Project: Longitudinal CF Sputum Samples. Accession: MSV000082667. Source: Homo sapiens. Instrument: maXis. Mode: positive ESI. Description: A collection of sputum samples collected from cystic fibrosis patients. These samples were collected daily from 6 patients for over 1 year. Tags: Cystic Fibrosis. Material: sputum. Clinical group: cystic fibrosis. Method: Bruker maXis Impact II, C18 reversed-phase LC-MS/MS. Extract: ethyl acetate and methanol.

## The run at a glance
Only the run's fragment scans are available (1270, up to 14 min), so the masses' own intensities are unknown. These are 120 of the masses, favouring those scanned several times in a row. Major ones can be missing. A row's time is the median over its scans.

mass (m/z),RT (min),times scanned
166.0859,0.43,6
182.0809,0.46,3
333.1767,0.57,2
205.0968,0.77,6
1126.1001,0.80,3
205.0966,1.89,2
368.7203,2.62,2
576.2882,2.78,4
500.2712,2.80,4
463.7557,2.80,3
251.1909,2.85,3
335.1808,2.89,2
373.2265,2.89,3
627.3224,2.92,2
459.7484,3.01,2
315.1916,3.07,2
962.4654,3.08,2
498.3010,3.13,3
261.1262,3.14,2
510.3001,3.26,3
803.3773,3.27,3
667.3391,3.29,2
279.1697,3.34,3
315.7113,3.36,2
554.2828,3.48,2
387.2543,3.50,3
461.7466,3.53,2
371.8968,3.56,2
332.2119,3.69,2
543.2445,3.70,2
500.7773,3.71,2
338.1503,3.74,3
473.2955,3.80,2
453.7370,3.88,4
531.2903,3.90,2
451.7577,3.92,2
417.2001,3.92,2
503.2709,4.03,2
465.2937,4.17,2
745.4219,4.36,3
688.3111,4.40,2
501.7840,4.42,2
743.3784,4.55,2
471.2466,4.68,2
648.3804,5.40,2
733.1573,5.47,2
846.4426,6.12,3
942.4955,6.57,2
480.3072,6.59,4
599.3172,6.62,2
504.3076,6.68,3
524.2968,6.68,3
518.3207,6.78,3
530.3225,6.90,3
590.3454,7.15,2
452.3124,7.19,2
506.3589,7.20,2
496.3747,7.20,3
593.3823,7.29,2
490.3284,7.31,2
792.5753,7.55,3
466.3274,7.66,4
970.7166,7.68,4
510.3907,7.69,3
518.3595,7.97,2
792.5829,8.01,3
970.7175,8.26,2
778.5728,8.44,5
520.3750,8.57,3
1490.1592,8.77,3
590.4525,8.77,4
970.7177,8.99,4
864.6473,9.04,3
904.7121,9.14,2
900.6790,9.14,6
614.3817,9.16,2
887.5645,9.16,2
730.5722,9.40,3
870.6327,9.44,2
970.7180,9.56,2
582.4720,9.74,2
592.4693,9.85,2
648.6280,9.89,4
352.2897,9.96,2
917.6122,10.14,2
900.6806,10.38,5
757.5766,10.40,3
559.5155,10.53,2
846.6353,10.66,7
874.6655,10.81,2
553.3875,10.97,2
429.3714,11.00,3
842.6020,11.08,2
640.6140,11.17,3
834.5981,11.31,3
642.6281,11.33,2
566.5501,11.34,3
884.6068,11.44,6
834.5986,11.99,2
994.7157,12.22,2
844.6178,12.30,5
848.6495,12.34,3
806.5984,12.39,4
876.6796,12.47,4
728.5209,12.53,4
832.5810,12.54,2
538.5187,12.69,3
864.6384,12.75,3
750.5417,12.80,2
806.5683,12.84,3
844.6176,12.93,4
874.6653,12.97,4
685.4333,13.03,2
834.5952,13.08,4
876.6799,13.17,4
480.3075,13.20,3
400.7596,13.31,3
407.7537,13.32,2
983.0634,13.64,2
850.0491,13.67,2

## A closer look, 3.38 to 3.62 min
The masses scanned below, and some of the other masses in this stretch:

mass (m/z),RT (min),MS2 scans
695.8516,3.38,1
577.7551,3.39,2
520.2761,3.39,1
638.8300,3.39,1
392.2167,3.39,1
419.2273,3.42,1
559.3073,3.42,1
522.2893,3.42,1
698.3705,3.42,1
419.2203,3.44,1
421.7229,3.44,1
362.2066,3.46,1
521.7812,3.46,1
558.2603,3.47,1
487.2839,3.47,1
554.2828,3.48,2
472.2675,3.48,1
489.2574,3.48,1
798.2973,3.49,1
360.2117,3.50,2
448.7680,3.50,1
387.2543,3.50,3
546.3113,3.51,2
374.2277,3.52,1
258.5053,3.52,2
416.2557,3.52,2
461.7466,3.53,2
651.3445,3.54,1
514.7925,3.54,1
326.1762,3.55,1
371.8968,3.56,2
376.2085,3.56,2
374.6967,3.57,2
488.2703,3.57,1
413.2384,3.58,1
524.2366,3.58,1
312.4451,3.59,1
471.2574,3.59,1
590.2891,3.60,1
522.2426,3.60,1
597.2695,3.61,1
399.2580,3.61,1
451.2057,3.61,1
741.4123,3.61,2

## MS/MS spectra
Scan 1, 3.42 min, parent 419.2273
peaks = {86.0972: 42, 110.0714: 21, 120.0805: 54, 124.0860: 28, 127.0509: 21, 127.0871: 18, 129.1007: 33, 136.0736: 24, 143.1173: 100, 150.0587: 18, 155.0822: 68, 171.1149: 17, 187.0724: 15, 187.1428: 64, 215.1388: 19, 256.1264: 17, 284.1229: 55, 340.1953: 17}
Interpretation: Low-mass fragments fit 143.1173 C7H15N2O+, 124.0860 C6H10N3+, 120.0805 C8H10N+. No formula scored well. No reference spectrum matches.

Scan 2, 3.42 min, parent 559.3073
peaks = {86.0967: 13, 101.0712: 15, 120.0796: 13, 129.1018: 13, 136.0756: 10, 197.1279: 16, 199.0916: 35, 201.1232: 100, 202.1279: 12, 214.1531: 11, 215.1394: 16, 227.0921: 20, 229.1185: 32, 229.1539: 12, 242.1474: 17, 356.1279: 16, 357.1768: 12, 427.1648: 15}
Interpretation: Ion formula probably C24H43N6O9+. This scan alone may not settle the call.

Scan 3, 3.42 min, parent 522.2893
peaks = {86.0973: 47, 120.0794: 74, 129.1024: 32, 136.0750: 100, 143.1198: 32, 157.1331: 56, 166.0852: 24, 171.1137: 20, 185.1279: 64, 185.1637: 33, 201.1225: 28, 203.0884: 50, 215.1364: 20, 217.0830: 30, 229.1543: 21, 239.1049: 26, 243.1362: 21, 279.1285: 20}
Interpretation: Low-mass fragments fit 157.1331 C8H17N2O+, 129.1024 C6H13N2O+. No formula scored well. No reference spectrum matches.

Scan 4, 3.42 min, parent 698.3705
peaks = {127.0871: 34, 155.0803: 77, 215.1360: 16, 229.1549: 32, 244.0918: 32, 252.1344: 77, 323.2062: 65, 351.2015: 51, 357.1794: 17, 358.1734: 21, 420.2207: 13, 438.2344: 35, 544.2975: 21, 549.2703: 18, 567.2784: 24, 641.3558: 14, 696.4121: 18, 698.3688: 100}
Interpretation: Assigned product ions: 438.2344 C20H32N5O6+, 252.1344 C12H18N3O3+, 155.0803 C7H11N2O2+. Likely formula C31H51N7O11 ([M+H]+, ion C31H52N7O11+).

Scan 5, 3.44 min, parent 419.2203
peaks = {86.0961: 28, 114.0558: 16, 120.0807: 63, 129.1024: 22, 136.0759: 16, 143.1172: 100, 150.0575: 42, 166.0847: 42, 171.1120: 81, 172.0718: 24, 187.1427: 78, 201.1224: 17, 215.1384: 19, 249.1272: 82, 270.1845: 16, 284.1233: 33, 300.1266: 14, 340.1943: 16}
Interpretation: Low-mass fragments fit 143.1172 C7H15N2O+, 136.0759 C8H10NO+, 129.1024 C6H13N2O+, 120.0807 C8H10N+, 86.0961 C5H12N+. No formula scored well. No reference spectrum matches.

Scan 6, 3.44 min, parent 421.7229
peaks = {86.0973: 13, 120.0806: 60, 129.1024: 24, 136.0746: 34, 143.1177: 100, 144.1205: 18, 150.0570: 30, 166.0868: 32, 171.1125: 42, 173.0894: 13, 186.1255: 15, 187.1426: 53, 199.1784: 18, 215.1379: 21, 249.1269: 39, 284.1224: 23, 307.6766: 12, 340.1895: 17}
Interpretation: Low-mass fragments fit 171.1125 C8H15N2O2+, 143.1177 C7H15N2O+, 129.1024 C6H13N2O+, 120.0806 C8H10N+. No formula scored well. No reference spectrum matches.

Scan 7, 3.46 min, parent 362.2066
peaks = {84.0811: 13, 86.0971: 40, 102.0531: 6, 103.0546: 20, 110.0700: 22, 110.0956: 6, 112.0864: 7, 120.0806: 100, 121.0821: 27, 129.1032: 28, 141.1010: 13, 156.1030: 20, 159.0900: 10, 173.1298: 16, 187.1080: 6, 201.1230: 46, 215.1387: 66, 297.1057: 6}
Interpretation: Assigned product ions: 215.1387 C10H19N2O3+, 201.1230 C9H17N2O3+, 120.0806 C8H10N+, 86.0971 C5H12N+. Likely formula C19H27N3O4 ([M+H]+, ion C19H28N3O4+).
Candidates, with the chance of each: Phe-Pro-Val, CC(C)C(NC(=O)C1CCCN1C(=O)C(N)Cc1ccccc1)C(=O)O as [M+H]+: 31%; Phe-Ile-Thr, CCC(C)C(NC(=O)C(N)Cc1ccccc1)C(=O)NC(C(=O)O)C(C)O as [M+H-H2O]+: 4%; not listed: 65%

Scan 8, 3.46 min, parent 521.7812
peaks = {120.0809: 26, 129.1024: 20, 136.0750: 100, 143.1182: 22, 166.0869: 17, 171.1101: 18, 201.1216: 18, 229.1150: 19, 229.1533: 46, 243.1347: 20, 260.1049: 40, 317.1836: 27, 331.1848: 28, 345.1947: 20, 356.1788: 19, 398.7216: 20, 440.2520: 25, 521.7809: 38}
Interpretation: Low-mass fragments fit 143.1182 C7H15N2O+, 136.0750 C8H10NO+, 129.1024 C6H13N2O+, 120.0809 C8H10N+. No formula scored well. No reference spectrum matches.

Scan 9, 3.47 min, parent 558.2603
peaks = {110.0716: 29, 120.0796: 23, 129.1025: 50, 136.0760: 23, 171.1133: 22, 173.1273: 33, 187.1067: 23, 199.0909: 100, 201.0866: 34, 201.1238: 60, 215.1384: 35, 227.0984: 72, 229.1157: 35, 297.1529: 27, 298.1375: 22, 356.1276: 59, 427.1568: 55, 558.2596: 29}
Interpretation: Low-mass fragments fit 136.0760 C8H10NO+, 129.1025 C6H13N2O+. No formula scored well. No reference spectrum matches.

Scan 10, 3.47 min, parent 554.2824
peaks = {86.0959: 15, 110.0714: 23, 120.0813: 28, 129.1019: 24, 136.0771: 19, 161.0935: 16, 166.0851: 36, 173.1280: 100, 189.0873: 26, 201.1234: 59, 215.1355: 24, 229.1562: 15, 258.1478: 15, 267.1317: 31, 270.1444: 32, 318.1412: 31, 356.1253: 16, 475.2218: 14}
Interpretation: Assigned ions: 270.1444 C12H20N3O4+, 201.1234 C9H17N2O3+, 189.0873 C7H13N2O4+, 173.1280 C8H17N2O2+, 166.0851 C9H12NO2+, 120.0813 C8H10N+. Likely formula C25H39N5O9 ([M+H]+, ion C25H40N5O9+).

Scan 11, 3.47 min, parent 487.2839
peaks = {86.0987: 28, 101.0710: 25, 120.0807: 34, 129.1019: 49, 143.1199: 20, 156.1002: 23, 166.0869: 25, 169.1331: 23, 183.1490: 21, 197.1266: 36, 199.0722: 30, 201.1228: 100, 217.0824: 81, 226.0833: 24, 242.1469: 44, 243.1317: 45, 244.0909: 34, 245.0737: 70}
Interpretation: Fragment formulas: 217.0824 C9H9N6O+, 201.1228 C9H17N2O3+, 199.0722 C9H7N6+, 129.1019 C6H13N2O+, 120.0807 C8H10N+, 101.0710 C4H9N2O+. Ion formula probably C21H39N6O7+.

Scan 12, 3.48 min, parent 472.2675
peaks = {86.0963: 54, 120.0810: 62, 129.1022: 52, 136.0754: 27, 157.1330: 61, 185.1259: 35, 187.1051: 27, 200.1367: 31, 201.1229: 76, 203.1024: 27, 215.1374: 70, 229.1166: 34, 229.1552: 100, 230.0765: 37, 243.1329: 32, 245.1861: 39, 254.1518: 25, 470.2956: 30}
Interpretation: Low-mass fragments fit 157.1330 C8H17N2O+, 136.0754 C8H10NO+, 129.1022 C6H13N2O+, 120.0810 C8H10N+, 86.0963 C5H12N+. No formula scored well. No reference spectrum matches.

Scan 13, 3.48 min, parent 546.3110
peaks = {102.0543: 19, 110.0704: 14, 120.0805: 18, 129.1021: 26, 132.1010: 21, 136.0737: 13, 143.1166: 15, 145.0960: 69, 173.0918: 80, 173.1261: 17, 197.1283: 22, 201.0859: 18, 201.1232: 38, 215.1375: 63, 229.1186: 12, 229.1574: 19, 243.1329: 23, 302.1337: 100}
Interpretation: Peaks explained: 302.1337 C12H20N3O6+, 215.1375 C10H19N2O3+, 201.1232 C9H17N2O3+, 173.0918 C7H13N2O3+, 145.0960 C6H13N2O2+, 129.1021 C6H13N2O+. Ion formula probably C24H44N5O9+.

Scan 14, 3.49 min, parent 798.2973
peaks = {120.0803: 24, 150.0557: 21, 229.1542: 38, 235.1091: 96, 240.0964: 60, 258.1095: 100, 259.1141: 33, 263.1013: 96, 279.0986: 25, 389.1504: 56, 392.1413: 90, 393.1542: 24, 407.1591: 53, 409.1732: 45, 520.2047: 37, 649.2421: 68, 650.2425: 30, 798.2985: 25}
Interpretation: Low-mass fragments fit 120.0803 C8H10N+. No formula scored well. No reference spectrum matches.

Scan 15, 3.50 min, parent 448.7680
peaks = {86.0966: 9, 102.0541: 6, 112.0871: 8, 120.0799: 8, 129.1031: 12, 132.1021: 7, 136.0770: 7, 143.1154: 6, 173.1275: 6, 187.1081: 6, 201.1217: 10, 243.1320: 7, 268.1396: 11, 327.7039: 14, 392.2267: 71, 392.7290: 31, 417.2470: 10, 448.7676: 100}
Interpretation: Low-mass fragments fit 132.1021 C6H14NO2+, 120.0799 C8H10N+, 102.0541 C4H8NO2+, 86.0966 C5H12N+. No formula scored well. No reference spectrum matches.

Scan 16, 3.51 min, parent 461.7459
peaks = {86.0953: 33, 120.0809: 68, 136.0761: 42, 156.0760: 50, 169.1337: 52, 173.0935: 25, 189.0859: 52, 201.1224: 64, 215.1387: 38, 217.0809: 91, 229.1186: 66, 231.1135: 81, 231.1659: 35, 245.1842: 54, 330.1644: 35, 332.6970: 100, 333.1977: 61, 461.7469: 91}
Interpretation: Low-mass fragments fit 169.1337 C9H17N2O+, 156.0760 C6H10N3O2+, 120.0809 C8H10N+. No formula scored well. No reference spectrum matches.

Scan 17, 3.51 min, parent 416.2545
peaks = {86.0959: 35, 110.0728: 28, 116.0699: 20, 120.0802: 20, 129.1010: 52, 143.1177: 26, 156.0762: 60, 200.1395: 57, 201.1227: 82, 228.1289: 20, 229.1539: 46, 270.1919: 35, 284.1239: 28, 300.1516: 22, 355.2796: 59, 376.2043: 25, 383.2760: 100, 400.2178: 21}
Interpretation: Low-mass fragments fit 156.0762 C6H10N3O2+, 143.1177 C7H15N2O+, 120.0802 C8H10N+, 116.0699 C5H10NO2+, 86.0959 C5H12N+. No formula scored well. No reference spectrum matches.

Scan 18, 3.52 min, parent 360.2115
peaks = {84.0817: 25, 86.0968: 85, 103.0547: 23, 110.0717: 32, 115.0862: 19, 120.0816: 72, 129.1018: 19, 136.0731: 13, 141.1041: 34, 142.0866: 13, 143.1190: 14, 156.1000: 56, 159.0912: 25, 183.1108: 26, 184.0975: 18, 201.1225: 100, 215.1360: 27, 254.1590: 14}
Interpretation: Assigned ions: 201.1225 C9H17N2O3+, 86.0968 C5H12N+. Ion formula probably C16H30N3O6+.
Candidates for C16H29N3O6 [M+H]+, with the chance of each: Leu-Asp-Leu, CC(C)CC(N)C(=O)NC(CC(=O)O)C(=O)NC(CC(C)C)C(=O)O: 14%; Asp-Ile-Leu, CCC(C)C(NC(=O)C(N)CC(=O)O)C(=O)NC(CC(C)C)C(=O)O: 9%; Asp-Leu-Leu, CC(C)CC(NC(=O)C(CC(C)C)NC(=O)C(N)CC(=O)O)C(=O)O: 8%; Asp-Ile-Ile, CCC(C)C(NC(=O)C(NC(=O)C(N)CC(=O)O)C(C)CC)C(=O)O: 6%; Asp-Leu-Ile, CCC(C)C(NC(=O)C(CC(C)C)NC(=O)C(N)CC(=O)O)C(=O)O: 5%; not listed: 58%

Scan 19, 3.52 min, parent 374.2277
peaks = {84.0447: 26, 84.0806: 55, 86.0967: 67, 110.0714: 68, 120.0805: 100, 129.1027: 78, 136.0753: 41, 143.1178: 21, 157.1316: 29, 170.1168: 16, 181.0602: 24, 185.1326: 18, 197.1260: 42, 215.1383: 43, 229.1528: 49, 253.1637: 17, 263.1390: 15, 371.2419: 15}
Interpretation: Likely formula C17H31N3O6 ([M+H]+, ion C17H32N3O6+). This scan alone may not settle the call.

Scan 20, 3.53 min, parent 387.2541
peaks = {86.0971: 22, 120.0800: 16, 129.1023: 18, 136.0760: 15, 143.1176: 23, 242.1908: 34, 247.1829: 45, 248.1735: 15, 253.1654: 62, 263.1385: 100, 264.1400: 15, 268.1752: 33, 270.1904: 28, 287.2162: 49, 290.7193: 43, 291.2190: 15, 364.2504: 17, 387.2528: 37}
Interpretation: Low-mass fragments fit 143.1176 C7H15N2O+, 129.1023 C6H13N2O+, 120.0800 C8H10N+. No formula scored well. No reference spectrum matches.

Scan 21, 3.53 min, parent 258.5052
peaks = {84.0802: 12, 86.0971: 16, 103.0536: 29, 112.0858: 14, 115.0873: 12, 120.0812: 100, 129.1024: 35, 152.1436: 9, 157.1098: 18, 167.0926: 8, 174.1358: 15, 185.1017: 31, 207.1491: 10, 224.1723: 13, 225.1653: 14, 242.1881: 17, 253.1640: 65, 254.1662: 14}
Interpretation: No formula scored well. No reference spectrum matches.

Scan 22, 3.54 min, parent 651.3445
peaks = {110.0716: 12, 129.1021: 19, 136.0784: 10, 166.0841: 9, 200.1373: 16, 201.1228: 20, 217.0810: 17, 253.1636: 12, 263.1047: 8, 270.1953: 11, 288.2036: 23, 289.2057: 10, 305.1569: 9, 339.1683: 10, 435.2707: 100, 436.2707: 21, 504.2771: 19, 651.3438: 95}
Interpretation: Likely formula C29H46N8O9 ([M+H]+, ion C29H47N8O9+). This scan alone may not settle the call.

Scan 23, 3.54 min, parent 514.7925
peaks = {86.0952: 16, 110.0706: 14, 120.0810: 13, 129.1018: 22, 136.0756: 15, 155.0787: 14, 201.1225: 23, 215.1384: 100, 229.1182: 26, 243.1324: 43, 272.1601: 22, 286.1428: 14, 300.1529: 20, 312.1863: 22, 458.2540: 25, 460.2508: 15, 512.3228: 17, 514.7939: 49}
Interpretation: Low-mass fragments fit 136.0756 C8H10NO+, 129.1018 C6H13N2O+, 120.0810 C8H10N+, 110.0706 C5H8N3+. No formula scored well. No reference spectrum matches.

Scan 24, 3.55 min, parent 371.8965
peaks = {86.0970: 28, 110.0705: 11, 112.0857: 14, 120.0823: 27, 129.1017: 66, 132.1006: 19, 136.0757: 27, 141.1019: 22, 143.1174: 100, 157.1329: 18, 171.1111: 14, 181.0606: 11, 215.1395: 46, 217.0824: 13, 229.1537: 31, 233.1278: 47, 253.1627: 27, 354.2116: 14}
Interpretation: Low-mass fragments fit 157.1329 C8H17N2O+, 143.1174 C7H15N2O+, 141.1019 C7H13N2O+, 136.0757 C8H10NO+, 129.1017 C6H13N2O+. No formula scored well. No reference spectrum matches.

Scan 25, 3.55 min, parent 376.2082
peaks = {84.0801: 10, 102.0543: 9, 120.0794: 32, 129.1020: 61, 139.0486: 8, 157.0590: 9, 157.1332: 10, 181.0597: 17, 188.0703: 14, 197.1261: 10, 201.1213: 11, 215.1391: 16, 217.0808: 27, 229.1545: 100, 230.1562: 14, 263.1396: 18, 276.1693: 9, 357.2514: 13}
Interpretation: Low-mass fragments fit 157.1332 C8H17N2O+, 129.1020 C6H13N2O+, 102.0543 C4H8NO2+, 84.0801 C5H10N+. No formula scored well. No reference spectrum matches.

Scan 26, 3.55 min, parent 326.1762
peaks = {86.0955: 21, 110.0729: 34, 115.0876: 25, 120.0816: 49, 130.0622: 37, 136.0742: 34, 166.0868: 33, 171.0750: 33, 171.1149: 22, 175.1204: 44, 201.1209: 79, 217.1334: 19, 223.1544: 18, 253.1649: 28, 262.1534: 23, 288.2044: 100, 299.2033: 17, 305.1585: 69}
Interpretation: No formula scored well. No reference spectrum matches.

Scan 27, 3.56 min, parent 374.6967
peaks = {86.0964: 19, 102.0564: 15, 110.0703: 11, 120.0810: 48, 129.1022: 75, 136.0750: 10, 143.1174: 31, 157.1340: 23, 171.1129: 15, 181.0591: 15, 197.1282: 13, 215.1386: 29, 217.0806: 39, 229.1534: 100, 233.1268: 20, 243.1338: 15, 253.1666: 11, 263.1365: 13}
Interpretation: Low-mass fragments fit 143.1174 C7H15N2O+, 129.1022 C6H13N2O+, 120.0810 C8H10N+, 86.0964 C5H12N+. No formula scored well. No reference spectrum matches.

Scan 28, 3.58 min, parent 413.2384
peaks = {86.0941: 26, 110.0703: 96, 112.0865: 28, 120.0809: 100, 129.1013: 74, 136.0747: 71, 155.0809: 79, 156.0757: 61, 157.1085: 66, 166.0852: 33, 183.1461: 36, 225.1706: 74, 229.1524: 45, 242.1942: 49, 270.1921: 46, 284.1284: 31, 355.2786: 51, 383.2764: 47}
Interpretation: Low-mass fragments fit 156.0757 C6H10N3O2+, 155.0809 C7H11N2O2+, 120.0809 C8H10N+, 112.0865 C5H10N3+. No formula scored well. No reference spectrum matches.

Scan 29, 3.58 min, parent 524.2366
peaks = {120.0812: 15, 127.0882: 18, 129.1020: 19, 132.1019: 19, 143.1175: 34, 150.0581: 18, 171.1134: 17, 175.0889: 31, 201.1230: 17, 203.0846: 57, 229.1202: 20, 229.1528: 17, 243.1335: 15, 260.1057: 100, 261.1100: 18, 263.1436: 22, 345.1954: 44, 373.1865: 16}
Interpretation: Low-mass fragments fit 143.1175 C7H15N2O+, 132.1019 C6H14NO2+, 129.1020 C6H13N2O+. No formula scored well. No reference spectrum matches.

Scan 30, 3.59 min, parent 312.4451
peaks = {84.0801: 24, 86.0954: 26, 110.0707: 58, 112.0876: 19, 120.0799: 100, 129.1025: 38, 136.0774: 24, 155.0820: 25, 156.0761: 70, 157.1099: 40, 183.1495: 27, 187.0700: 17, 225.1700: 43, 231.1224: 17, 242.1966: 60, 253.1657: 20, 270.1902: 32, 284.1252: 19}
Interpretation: Low-mass fragments fit 110.0707 C5H8N3+, 84.0801 C5H10N+. No formula scored well. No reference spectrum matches.

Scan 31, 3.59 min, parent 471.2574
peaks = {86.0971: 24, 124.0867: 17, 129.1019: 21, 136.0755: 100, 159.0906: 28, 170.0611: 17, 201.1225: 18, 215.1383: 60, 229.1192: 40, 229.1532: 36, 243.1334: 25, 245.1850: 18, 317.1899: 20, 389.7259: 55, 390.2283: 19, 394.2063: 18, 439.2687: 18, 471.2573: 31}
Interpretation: Low-mass fragments fit 159.0906 C10H11N2+, 136.0755 C8H10NO+, 129.1019 C6H13N2O+, 124.0867 C6H10N3+. No formula scored well. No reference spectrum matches.

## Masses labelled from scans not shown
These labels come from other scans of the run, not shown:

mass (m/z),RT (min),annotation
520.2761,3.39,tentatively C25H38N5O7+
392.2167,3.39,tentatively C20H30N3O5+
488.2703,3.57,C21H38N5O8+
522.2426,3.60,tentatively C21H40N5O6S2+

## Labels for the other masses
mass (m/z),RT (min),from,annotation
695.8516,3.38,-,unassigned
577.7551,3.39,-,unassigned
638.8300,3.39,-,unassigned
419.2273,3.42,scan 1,unassigned
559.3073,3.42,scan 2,tentatively C24H43N6O9+
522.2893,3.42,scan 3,unassigned
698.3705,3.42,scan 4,probably C31H51N7O11 [M+H]+
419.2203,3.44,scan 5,unassigned
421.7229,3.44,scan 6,unassigned
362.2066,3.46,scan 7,probably C19H27N3O4 [M+H]+
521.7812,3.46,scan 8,unassigned
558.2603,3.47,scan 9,unassigned
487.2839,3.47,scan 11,tentatively C21H39N6O7+
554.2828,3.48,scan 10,probably C25H39N5O9 [M+H]+
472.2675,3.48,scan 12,unassigned
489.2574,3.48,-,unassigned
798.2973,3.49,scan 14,unassigned
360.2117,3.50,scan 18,tentatively C16H30N3O6+
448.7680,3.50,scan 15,unassigned
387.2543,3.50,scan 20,unassigned
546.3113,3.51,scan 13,tentatively C24H44N5O9+
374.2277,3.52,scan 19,probably C17H31N3O6 [M+H]+
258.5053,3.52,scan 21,unassigned
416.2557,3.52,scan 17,unassigned
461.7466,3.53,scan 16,unassigned
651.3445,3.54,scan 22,probably C29H46N8O9 [M+H]+
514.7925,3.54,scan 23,unassigned
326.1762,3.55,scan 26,unassigned
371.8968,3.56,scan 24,unassigned
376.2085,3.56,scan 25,unassigned
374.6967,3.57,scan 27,unassigned
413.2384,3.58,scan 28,unassigned
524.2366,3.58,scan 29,unassigned
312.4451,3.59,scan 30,unassigned
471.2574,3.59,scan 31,unassigned
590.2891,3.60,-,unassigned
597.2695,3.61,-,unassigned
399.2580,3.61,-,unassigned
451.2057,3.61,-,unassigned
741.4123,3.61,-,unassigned